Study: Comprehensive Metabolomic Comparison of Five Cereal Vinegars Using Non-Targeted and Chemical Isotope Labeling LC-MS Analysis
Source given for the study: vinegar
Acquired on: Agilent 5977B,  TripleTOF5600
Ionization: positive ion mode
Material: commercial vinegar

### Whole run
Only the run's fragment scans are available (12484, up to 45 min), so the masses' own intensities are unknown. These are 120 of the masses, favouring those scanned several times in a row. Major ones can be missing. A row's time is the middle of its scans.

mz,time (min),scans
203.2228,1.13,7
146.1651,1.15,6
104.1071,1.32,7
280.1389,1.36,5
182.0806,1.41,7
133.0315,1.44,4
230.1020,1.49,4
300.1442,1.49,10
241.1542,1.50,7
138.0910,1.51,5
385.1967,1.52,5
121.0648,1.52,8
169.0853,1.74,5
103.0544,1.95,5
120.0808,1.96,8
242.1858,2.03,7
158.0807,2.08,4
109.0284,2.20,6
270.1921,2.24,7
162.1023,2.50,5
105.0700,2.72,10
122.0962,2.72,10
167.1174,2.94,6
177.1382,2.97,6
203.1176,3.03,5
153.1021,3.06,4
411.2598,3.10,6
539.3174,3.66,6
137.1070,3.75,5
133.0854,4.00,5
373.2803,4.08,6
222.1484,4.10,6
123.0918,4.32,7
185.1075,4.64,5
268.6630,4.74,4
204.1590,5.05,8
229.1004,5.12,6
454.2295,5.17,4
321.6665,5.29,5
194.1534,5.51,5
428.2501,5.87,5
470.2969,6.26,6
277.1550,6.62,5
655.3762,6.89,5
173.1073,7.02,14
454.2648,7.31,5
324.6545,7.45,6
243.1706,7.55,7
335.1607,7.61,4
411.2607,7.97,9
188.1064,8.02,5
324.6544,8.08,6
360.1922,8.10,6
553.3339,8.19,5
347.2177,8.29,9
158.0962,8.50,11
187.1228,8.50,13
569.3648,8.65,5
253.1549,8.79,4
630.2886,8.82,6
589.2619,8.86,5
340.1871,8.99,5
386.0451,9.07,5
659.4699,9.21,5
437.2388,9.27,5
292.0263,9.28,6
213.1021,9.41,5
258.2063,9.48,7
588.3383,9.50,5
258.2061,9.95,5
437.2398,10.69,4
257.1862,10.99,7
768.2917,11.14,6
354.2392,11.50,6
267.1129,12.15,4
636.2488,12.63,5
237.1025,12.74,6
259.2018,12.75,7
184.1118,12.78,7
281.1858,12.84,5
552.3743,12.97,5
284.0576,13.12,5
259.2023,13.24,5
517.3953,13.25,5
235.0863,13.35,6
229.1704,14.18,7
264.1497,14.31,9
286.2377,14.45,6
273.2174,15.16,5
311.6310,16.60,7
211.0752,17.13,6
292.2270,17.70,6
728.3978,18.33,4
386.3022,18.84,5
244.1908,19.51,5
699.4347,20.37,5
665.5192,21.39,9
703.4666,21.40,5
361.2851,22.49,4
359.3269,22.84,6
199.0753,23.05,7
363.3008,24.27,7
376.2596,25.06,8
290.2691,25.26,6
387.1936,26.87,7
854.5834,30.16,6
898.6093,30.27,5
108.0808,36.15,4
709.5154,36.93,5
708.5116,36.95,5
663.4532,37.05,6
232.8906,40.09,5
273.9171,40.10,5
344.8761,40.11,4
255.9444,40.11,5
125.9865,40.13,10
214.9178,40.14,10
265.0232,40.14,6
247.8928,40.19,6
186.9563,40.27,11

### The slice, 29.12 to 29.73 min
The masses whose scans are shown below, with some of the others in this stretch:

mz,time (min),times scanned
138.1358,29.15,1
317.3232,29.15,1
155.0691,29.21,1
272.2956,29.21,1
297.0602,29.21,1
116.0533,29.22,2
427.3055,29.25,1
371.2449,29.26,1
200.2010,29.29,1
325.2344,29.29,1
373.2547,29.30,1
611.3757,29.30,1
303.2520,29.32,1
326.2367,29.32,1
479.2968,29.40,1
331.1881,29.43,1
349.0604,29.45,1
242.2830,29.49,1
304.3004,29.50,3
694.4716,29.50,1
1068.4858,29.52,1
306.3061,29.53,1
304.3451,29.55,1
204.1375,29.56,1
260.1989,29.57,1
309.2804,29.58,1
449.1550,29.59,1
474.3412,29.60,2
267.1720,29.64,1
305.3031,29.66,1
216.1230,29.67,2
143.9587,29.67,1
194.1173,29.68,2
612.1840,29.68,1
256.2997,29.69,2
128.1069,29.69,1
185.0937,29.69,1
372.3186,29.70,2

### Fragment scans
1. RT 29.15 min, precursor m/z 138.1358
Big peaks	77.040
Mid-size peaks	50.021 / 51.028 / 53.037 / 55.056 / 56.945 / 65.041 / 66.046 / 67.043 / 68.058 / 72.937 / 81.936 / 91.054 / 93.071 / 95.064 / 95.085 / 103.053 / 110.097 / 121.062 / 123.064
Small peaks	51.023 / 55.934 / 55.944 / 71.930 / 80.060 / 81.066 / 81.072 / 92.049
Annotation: No confident formula. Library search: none.

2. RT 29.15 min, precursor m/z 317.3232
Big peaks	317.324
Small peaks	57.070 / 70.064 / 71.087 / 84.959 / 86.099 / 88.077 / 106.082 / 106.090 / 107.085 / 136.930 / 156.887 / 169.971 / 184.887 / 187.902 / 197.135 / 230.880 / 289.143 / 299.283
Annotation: Low-mass fragments fit 107.085 C8H11+, 88.077 C4H10NO+, 71.087 C5H11+, 57.070 C4H9+. No confident formula. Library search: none.

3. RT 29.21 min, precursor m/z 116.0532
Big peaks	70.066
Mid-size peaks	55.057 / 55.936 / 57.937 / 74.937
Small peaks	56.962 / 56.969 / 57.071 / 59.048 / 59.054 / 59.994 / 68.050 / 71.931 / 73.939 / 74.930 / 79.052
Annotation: Tentative composition C5H10NS+. The call may need more than this one scan. Estimated probability 0.54.
Peaks: 57.071: C4H9+ (loss of CHNS); 68.050: C4H6N+ (loss of CH4S); 70.066: C4H8N+ (loss of CH2S)

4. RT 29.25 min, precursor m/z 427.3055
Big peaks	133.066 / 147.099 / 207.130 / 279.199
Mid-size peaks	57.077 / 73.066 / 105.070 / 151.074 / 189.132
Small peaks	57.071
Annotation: Low-mass fragments fit 105.070 C8H9+, 73.066 C4H9O+. No confident formula. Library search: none.

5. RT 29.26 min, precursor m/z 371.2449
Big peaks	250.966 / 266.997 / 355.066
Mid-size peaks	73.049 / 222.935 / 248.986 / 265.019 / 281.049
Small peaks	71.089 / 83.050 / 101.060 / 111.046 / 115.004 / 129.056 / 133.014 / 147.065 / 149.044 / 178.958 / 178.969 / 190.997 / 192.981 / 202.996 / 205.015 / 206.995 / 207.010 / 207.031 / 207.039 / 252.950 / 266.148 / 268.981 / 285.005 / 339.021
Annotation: Likely siloxane background ion. Estimated probability 0.95.

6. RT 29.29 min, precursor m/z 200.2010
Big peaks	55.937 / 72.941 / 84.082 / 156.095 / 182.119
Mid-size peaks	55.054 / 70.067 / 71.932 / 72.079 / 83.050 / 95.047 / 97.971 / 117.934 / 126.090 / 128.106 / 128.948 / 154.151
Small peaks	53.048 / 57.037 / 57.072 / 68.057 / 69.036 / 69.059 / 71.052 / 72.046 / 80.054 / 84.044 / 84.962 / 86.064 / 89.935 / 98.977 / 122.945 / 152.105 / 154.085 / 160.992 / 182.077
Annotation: Likely formula C12H25NO ([M+H]+, ion C12H26NO+). Some main peaks are unassigned, so the spectrum may be mixed.

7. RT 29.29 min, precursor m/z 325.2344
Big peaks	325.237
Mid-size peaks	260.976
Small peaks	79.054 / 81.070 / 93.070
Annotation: Tentative composition C17H34NaO4+. This ion alone may not settle the call. Estimated probability 0.76.
Peaks: 79.054: C6H7+; 81.070: C6H9+; 93.070: C7H9+; 325.237: C17H34NaO4+ precursor

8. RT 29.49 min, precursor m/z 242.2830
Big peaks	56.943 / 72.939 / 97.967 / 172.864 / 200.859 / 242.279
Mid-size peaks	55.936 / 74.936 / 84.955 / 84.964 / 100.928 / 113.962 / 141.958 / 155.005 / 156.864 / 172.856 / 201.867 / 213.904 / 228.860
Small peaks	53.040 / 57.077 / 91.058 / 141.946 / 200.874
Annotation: Tentative composition C16H36N+. A better scan would help confirm this. Some main peaks are unassigned, so the spectrum may be mixed.

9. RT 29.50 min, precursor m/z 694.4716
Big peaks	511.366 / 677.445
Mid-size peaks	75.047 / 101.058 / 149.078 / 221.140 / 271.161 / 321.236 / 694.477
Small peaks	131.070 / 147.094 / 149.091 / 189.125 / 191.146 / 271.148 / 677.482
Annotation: Neutral losses: NH3 to 677.445. Low-mass fragments fit 149.091 C5H13N2O3+. No confident formula. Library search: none.

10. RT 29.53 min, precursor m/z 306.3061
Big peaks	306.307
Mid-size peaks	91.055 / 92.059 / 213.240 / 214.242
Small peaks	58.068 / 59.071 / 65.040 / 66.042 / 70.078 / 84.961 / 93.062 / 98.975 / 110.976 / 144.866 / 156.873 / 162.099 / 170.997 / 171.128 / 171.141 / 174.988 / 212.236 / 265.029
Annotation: Tentative composition C21H38N+. The selected precursor is its M+2 isotope peak.

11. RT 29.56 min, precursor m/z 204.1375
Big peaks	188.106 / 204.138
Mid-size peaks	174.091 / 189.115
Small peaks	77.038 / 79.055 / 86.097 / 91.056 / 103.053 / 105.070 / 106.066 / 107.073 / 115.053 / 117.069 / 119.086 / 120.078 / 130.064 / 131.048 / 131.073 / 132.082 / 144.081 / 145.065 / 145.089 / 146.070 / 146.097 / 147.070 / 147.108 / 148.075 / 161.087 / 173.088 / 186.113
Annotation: Composition C13H18NO+; not identified further. Estimated probability 0.99.
Peaks: 130.064: C9H8N+ (loss of C4H10O); 146.097: C10H12N+ (loss of C3H6O); 174.091: C11H12NO+ (loss of C2H6); 188.106: C12H14NO+ (loss of CH4); 189.115: C12H15NO+•; 204.138: C13H18NO+ precursor

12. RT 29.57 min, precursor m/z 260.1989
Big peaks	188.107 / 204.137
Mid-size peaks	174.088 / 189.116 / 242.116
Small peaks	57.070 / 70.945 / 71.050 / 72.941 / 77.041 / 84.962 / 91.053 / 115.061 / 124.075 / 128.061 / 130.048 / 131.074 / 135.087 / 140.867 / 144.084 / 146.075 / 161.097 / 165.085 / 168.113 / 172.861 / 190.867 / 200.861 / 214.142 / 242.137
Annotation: Neutral losses: C4H8 to 204.137. Candidate ion formulas, none certain: C17H26NO+ 0.38. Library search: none.

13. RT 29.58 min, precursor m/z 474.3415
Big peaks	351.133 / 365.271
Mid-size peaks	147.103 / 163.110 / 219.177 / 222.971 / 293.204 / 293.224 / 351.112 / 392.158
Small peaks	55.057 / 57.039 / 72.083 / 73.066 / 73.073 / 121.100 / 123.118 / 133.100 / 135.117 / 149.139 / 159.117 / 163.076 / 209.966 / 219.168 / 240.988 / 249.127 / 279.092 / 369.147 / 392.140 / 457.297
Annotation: Low-mass fragments fit 149.139 C5H17N4O+, 135.117 C10H15+, 73.066 C4H9O+. No confident formula. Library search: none.

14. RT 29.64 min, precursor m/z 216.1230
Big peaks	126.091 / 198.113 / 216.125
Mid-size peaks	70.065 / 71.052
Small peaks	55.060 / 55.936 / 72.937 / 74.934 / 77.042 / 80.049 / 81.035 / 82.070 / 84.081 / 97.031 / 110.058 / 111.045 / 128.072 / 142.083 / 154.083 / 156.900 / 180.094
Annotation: Tentative composition C10H18NO4+. The call may need more than this one scan. Estimated probability 0.78.
Peaks: 70.065: C4H8N+; 80.049: C5H6N+; 84.081: C5H10N+; 111.045: C6H7O2+; 126.091: C7H12NO+ (loss of C3H6O3); 198.113: C10H16NO3+ (loss of H2O); 216.125: C10H18NO4+ precursor

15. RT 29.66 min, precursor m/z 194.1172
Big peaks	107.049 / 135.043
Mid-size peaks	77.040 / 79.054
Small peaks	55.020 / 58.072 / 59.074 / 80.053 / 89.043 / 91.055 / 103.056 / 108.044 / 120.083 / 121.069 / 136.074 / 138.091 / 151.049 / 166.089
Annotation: Composition C11H16NO2+; not identified further. A better scan would help confirm this. Estimated probability 0.98.
Chance of each structure for C11H16NO2 [M]+: (4-carboxyphenyl)methyl-trimethylazanium, C[N+](C)(C)Cc1ccc(C(=O)O)cc1 (0.22); C[N+](C)(C)CC(=O)c1ccc(O)cc1 (in silico) (0.04); something else (0.74)
Peaks: 79.054: C6H7+; 107.049: C7H7O+ (loss of C4H9NO)

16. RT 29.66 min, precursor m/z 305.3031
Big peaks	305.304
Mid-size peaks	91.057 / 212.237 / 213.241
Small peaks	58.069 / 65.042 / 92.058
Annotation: Tentative composition C21H38N+. The selected precursor is its M+1 isotope peak.

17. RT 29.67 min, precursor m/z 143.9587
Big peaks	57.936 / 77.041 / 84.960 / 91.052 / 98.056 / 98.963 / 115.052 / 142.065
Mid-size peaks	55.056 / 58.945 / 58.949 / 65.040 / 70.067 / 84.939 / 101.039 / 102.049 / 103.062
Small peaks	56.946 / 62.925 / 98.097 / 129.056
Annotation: No confident formula. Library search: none.

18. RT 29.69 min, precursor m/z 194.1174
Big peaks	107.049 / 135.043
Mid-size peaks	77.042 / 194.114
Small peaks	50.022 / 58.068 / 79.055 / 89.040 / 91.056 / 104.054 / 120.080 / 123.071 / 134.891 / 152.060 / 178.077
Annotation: Composition C11H16NO2+; not identified further. Estimated probability 1.00.
Peaks: 107.049: C7H7O+ (loss of C4H9NO); 135.043: C8H7O2+ (loss of C3H9N)

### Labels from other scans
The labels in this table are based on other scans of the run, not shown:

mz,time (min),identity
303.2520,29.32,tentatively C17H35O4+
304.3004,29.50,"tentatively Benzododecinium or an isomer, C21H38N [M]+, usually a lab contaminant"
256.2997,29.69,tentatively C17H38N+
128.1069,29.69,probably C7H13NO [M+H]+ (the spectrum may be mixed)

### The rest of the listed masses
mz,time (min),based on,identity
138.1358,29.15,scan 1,unknown
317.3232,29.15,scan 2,unknown
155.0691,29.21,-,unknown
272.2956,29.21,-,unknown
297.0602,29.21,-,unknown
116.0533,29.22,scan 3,tentatively C5H10NS+
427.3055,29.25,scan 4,unknown
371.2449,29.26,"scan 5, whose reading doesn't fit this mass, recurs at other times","unknown (perhaps background, or a peak's tail)"
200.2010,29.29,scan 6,probably C12H25NO [M+H]+ (the spectrum may be mixed)
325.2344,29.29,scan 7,tentatively C17H34NaO4+
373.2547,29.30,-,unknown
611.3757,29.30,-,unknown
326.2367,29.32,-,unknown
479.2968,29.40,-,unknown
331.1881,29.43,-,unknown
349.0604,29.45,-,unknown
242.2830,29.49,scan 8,tentatively C16H36N+ (the spectrum may be mixed)
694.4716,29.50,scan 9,unknown
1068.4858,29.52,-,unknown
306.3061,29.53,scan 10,perhaps an isotope peak of C21H38N+
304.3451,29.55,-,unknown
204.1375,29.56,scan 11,C13H18NO+
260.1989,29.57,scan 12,unknown
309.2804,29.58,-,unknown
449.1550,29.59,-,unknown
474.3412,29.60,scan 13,unknown
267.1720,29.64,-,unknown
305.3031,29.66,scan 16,perhaps an isotope peak of C21H38N+
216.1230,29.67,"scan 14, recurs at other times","tentatively C10H18NO4+ (perhaps background, or a peak's tail)"
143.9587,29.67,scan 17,unknown
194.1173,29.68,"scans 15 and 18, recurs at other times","probably C11H16NO2+ (perhaps background, or a peak's tail)"
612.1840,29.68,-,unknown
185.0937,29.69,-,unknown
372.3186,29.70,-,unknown